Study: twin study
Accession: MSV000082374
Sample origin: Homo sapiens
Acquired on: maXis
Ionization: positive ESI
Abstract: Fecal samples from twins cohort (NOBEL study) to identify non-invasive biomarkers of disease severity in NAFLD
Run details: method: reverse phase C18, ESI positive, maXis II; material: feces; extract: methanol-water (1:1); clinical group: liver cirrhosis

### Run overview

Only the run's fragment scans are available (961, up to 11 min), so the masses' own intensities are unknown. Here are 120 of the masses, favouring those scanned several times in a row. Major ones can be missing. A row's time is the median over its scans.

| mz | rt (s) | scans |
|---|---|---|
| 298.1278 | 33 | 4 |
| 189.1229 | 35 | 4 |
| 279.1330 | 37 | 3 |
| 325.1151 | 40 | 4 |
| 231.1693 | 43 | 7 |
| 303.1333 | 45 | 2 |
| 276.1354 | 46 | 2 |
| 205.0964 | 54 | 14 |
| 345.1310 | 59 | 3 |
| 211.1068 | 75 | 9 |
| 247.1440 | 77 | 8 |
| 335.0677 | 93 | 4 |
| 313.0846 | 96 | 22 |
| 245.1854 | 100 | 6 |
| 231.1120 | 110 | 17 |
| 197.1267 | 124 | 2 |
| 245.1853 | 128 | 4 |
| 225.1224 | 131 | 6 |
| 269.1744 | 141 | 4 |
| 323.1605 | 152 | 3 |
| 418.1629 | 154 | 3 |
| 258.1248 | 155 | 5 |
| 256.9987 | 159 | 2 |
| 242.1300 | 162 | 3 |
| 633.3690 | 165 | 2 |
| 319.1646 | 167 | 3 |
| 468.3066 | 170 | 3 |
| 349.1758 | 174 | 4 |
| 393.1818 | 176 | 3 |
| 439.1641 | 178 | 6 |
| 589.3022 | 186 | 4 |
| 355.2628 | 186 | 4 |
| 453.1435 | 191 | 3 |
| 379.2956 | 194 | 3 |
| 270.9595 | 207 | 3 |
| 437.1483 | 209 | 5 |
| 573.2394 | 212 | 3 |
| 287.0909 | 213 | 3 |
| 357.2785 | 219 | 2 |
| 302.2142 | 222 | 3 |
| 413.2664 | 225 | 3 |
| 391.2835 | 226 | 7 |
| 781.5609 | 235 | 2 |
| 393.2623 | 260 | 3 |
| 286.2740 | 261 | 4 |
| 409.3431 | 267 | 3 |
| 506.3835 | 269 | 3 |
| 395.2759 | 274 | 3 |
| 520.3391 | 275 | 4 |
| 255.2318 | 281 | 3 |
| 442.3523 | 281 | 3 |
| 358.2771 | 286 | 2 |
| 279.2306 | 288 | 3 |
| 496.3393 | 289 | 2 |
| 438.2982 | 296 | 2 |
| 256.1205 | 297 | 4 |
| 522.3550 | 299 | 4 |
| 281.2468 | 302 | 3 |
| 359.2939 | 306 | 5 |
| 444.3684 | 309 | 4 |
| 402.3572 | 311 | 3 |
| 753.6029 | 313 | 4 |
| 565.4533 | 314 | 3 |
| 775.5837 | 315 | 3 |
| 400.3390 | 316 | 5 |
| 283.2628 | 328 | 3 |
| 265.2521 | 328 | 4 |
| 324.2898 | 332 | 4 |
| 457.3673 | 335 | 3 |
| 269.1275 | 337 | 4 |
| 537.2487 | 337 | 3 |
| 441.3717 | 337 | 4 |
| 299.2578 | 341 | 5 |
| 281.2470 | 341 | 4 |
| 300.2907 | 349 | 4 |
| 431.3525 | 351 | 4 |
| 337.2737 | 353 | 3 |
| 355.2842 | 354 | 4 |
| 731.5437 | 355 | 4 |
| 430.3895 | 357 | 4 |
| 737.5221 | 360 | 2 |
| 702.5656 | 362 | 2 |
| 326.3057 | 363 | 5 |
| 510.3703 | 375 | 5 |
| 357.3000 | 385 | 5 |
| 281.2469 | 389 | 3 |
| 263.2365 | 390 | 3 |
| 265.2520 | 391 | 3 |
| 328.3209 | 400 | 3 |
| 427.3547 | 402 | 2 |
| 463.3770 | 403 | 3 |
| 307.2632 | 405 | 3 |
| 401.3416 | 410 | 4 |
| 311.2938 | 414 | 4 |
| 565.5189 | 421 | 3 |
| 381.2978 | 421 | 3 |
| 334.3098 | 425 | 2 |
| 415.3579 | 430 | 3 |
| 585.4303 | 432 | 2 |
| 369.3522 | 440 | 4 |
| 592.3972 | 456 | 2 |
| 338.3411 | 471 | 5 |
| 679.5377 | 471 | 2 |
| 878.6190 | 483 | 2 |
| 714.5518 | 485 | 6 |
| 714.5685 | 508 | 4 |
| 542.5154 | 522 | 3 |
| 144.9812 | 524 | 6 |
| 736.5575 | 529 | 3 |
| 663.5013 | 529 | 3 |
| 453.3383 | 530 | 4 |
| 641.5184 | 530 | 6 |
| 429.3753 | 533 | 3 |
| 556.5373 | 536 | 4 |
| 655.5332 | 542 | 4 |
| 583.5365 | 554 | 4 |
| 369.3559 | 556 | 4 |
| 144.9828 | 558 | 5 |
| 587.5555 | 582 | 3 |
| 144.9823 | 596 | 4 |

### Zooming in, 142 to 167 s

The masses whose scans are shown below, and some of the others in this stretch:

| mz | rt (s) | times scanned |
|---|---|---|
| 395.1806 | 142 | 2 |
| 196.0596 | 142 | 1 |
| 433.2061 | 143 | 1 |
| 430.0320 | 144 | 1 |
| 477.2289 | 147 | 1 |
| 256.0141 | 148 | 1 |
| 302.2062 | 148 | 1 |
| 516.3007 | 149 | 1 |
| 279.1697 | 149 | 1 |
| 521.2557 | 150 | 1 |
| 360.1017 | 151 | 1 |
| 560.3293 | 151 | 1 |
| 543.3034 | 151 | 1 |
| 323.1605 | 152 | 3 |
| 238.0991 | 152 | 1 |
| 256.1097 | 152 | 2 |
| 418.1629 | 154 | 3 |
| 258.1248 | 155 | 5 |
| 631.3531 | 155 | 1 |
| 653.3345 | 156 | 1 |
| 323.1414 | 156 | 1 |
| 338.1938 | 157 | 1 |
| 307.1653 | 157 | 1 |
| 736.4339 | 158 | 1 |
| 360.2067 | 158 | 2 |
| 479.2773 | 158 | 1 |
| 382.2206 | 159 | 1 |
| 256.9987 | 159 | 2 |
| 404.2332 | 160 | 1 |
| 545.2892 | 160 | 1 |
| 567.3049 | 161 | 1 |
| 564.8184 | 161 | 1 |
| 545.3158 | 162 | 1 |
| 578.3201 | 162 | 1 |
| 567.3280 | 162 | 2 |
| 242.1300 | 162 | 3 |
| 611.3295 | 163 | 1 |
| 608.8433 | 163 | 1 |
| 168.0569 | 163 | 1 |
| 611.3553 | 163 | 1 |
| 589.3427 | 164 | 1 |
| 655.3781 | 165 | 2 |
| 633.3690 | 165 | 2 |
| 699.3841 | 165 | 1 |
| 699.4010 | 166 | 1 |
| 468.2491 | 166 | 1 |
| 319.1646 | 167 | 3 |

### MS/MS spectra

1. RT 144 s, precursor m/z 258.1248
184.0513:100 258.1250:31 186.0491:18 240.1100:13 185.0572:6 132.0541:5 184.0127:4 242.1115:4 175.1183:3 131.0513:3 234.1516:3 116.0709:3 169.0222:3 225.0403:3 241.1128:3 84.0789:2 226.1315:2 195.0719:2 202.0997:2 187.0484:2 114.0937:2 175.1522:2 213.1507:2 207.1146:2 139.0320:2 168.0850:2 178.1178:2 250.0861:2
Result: Ion C13H21ClNO2+, likely [M+H]+ of C13H20ClNO2; structure open. A better scan would help confirm this.
Peak formulas, by exact mass:
  258.1250: C13H21ClNO2+ precursor
  184.0513: C9H11ClNO+ loss of C4H10O
Ranked candidates for C13H20ClNO2 [M+H]+:
  CC(NC(C)(C)CO)C(O)c1cccc(Cl)c1: 31%
  other: 69%

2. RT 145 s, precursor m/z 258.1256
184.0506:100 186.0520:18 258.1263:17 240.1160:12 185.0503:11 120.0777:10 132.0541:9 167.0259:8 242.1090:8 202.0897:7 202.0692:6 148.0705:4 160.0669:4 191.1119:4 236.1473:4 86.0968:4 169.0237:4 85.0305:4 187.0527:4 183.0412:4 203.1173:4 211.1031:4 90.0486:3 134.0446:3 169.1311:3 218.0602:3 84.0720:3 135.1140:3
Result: Ion C13H21ClNO2+, likely [M+H]+ of C13H20ClNO2; structure open. A better scan would help confirm this.
Peak formulas, by exact mass:
  258.1263: C13H21ClNO2+ precursor
  184.0506: C9H11ClNO+ loss of C4H10O
Ranked candidates for C13H20ClNO2 [M+H]+:
  CC(NC(C)(C)CO)C(O)c1ccc(Cl)cc1: 18%
  CC(NC(C)(C)CO)C(O)c1cccc(Cl)c1: 10%
  other: 72%

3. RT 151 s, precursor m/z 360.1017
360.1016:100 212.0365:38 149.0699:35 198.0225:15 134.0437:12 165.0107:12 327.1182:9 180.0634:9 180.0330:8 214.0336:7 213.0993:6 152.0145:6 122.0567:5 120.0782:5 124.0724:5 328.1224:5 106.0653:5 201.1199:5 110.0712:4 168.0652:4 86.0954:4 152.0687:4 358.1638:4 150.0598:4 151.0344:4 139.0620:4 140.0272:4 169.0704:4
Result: Low-mass fragments fit 86.0954 C5H12N+. No confident formula. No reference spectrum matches.

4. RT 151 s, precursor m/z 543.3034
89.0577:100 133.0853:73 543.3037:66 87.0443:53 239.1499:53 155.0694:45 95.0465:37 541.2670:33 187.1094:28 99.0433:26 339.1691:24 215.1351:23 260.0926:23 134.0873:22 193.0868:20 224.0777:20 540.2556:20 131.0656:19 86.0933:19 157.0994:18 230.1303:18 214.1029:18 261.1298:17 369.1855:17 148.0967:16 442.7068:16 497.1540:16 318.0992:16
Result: Low-mass fragments fit 155.0694 C8H11O3+, 133.0853 C6H13O3+, 99.0433 C5H7O2+. Possible markers: 133.0853 (polyethylene glycol unit). No confident formula. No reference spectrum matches.

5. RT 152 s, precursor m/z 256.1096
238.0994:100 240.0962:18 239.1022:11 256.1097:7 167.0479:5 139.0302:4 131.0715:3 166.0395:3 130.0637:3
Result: Ion formula probably C13H19ClNO2+. This ion alone may not settle the call.

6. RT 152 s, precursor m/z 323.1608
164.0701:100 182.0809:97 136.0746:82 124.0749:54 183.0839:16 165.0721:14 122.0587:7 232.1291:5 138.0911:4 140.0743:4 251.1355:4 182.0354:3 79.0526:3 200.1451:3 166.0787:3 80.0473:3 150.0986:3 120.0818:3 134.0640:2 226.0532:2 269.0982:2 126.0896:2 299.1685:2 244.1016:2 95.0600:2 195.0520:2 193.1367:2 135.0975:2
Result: Ion formula probably C16H23N2O5+.
Peak formulas, by exact mass:
  182.0809: C9H12NO3+ loss of C7H11NO2
  164.0701: C9H10NO2+ loss of C7H13NO3
  138.0911: C8H12NO+ loss of C8H11NO4
  136.0746: C8H10NO+ loss of C8H13NO4
  124.0749: C7H10NO+ loss of C9H13NO4
  122.0587: C7H8NO+

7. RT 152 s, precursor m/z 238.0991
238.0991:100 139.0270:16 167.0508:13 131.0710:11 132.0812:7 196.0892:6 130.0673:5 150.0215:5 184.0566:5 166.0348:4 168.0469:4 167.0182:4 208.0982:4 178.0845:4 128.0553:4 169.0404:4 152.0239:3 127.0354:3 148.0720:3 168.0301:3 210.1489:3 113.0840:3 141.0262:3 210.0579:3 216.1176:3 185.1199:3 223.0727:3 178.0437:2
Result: Ion formula C13H17ClNO+; adduct and structure open.

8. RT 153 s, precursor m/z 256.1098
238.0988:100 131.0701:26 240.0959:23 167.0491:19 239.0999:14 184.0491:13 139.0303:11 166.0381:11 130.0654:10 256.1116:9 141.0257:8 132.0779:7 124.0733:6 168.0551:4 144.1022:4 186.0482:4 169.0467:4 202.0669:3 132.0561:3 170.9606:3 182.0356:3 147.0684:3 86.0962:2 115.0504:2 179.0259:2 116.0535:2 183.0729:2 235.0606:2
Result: Ion formula probably C13H19ClNO2+. This ion alone may not settle the call.

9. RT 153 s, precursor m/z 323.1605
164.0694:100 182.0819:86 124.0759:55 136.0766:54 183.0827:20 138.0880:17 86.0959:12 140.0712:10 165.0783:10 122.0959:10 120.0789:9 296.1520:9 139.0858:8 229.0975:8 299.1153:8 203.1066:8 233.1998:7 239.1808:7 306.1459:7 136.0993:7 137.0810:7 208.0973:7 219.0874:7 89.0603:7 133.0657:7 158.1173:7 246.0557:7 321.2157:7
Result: Ion formula probably C16H23N2O5+. A better scan would help confirm this.

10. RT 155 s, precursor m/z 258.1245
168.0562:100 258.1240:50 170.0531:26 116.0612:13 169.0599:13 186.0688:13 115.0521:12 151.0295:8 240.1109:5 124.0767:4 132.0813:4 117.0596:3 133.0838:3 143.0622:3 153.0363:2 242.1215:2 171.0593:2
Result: Ion C13H21ClNO2+, likely [M+H]+ of C13H20ClNO2; structure open. Likely class: Benzene and substituted derivatives. A better scan would help confirm this.
Peak formulas, by exact mass:
  258.1240: C13H21ClNO2+ precursor
  168.0562: C9H11ClN+ loss of C4H10O2
  116.0612: C9H8+•
Ranked candidates for C13H20ClNO2 [M+H]+:
  CC(NC(C)(C)CO)C(O)c1ccc(Cl)cc1: 23%
  CC(NC(C)(C)CO)C(O)c1cccc(Cl)c1: 13%
  other: 64%

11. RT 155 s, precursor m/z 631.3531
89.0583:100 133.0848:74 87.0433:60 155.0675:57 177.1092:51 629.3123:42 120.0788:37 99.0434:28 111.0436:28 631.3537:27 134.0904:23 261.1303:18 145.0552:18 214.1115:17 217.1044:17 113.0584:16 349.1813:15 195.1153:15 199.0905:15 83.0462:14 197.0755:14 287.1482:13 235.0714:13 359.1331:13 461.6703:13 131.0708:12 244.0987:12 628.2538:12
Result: Low-mass fragments fit 133.0848 C6H13O3+, 111.0436 C6H7O2+, 99.0434 C5H7O2+, 87.0433 C4H7O2+. Possible markers: 133.0848 (polyethylene glycol unit). No confident formula. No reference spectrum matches.

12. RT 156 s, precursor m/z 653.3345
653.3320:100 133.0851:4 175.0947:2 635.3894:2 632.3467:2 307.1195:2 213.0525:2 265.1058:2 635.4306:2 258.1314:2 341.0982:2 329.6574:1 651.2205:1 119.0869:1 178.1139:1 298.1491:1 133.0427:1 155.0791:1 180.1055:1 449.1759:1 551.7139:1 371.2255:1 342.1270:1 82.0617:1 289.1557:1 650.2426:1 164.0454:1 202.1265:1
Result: Low-mass fragments fit 133.0851 C6H13O3+. Possible markers: 133.0851 (polyethylene glycol unit). No confident formula. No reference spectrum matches.

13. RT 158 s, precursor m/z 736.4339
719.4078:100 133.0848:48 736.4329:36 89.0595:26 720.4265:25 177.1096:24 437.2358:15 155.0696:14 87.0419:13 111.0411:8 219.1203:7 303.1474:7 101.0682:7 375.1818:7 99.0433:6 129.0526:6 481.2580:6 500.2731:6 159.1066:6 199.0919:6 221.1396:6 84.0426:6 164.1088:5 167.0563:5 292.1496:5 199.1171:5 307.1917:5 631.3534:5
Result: Low-mass fragments fit 155.0696 C8H11O3+, 133.0848 C6H13O3+, 99.0433 C5H7O2+, 89.0595 C4H9O2+. Possible markers: 133.0848 (polyethylene glycol unit), 89.0595 (polyethylene glycol unit). No confident formula. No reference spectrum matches.

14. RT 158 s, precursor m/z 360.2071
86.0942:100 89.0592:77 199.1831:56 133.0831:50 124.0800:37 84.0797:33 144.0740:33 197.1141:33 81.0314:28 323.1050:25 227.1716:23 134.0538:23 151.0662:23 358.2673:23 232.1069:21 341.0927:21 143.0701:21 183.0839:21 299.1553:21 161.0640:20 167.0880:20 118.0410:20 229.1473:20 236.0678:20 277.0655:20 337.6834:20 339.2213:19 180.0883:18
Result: Low-mass fragments fit 89.0592 C4H9O2+, 84.0797 C5H10N+. Possible markers: 89.0592 (polyethylene glycol unit), 84.0797 (lysine or pipecolate immonium). No confident formula. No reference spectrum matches.

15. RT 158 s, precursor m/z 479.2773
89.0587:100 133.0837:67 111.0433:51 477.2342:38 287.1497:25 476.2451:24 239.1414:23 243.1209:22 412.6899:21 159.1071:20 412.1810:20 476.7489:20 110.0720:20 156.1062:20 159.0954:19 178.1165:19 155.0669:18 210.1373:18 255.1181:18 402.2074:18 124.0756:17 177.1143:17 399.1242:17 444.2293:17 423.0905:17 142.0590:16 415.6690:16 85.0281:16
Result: Low-mass fragments fit 111.0433 C6H7O2+, 89.0587 C4H9O2+, 85.0281 C4H5O2+. Possible markers: 89.0587 (polyethylene glycol unit). No confident formula. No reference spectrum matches.

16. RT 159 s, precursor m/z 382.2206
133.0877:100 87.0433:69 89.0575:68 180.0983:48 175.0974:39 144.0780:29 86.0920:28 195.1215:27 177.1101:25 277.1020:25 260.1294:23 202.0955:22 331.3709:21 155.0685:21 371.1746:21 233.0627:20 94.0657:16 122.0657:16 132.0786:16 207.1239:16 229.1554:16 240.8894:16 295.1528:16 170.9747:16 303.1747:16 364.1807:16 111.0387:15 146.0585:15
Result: Ion formula probably C20H32NO6+. A better scan would help confirm this.

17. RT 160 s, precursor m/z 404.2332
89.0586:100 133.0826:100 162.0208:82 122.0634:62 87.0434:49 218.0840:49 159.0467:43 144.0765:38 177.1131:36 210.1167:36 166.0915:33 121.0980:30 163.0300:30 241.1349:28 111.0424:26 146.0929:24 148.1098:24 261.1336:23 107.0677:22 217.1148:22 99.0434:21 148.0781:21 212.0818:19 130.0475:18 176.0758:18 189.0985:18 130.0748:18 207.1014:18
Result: Low-mass fragments fit 99.0434 C5H7O2+, 89.0586 C4H9O2+, 87.0434 C4H7O2+. Possible markers: 89.0586 (polyethylene glycol unit). No confident formula. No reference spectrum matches.

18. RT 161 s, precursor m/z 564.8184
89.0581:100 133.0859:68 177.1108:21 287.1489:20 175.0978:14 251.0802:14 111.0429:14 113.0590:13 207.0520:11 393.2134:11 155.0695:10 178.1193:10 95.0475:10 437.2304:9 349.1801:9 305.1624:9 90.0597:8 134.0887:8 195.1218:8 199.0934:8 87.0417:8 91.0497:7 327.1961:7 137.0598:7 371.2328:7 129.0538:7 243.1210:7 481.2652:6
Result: Low-mass fragments fit 155.0695 C8H11O3+, 129.0538 C6H9O3+, 113.0590 C6H9O2+. No confident formula. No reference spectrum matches.

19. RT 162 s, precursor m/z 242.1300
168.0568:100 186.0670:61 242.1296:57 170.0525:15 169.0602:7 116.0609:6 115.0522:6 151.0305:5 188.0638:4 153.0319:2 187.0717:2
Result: [M+H]+ of C13H20ClNO: threo-Dihydrobupropion, CC(NC(C)(C)C)C(O)c1cccc(Cl)c1. Likely class: Benzene and substituted derivatives.
Peak formulas, by exact mass:
  242.1296: C13H21ClNO+ precursor
  186.0670: C9H13ClNO+ from *NC(C)C(O)c1cccc(Cl)c1
  168.0568: C9H11ClN+ loss of C4H10O
Ranked candidates for C13H20ClNO [M+H]+:
  threo-Dihydrobupropion, CC(NC(C)(C)C)C(O)c1cccc(Cl)c1: 96%
  other: 4%

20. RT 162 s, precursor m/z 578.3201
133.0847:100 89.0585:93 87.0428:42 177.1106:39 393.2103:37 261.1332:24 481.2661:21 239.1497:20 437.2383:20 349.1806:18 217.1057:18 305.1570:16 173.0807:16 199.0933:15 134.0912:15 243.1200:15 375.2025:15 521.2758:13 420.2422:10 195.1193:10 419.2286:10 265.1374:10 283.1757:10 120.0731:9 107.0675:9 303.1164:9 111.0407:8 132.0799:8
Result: Low-mass fragments fit 133.0847 C6H13O3+, 132.0799 C9H10N+, 89.0585 C4H9O2+. Possible markers: 133.0847 (polyethylene glycol unit), 89.0585 (polyethylene glycol unit). No confident formula. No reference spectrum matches.

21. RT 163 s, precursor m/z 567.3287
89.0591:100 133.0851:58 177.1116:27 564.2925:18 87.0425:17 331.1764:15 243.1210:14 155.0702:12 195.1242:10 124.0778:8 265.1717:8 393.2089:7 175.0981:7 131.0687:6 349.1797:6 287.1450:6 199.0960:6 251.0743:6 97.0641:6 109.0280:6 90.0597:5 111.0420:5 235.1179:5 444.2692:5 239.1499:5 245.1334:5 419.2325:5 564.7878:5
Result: Low-mass fragments fit 133.0851 C6H13O3+, 109.0280 C6H5O2+, 97.0641 C6H9O+, 89.0591 C4H9O2+. Possible markers: 133.0851 (polyethylene glycol unit), 89.0591 (polyethylene glycol unit). No confident formula. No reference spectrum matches.

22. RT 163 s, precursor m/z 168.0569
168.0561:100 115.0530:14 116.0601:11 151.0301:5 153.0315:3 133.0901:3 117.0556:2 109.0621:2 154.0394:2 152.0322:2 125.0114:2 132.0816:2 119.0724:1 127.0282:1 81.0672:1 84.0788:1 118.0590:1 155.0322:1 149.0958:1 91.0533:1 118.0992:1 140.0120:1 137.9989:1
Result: Ion formula C9H11ClN+; adduct and structure open. May be an in-source fragment.

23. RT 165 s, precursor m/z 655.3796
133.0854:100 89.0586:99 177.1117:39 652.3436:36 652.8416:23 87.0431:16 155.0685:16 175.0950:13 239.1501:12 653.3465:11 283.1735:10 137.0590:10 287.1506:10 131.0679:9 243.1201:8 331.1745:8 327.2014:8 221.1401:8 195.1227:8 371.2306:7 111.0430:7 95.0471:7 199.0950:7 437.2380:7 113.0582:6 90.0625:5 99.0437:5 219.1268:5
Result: Low-mass fragments fit 137.0590 C8H9O2+, 133.0854 C6H13O3+, 111.0430 C6H7O2+, 99.0437 C5H7O2+, 89.0586 C4H9O2+, 87.0431 C4H7O2+. Possible markers: 133.0854 (polyethylene glycol unit), 89.0586 (polyethylene glycol unit). No confident formula. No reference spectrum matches.

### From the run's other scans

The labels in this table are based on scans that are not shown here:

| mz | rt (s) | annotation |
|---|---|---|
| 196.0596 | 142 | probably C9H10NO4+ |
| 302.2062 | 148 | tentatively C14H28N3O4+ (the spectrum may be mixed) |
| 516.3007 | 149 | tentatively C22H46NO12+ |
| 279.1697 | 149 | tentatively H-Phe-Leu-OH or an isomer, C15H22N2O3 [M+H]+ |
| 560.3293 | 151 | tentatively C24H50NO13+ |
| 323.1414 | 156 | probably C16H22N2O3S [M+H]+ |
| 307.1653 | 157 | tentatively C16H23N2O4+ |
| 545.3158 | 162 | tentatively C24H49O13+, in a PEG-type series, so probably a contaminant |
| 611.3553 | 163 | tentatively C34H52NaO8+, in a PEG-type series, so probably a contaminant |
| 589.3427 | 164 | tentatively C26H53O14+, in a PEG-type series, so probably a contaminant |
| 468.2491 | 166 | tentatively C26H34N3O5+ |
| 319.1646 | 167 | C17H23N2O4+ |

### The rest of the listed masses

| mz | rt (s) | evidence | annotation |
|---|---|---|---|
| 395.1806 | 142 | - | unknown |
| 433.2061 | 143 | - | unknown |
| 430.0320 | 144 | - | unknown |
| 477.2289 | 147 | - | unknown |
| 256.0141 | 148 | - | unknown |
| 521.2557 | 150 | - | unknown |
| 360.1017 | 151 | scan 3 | unknown |
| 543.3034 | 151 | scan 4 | unknown |
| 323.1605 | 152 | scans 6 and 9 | tentatively C16H23N2O5+ |
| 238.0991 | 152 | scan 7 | probably C13H17ClNO+ |
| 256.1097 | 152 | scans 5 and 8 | tentatively C13H19ClNO2+ |
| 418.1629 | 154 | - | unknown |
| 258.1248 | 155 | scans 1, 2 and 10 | probably C13H20ClNO2 [M+H]+ |
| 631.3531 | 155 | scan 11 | unknown |
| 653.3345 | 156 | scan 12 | unknown |
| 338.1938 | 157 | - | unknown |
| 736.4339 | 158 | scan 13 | unknown |
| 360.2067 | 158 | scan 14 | unknown |
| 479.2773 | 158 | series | likely a PEG-type polymer or detergent, in a series with steps of C2H4O |
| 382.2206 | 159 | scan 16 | tentatively C20H32NO6+ |
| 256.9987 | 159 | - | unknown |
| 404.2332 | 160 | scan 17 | unknown |
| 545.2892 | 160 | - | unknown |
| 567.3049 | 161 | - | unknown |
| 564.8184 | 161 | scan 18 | unknown |
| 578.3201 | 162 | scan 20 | unknown |
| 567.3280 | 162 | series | likely a PEG-type polymer or detergent, in a series with steps of C2H4O |
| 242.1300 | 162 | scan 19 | threo-Dihydrobupropion, C13H20ClNO [M+H]+ |
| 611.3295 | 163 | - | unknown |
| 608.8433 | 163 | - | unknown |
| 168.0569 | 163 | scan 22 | probably C9H11ClN+ |
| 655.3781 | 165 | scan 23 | unknown |
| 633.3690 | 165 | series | likely a PEG-type polymer or detergent, in a series with steps of C2H4O |
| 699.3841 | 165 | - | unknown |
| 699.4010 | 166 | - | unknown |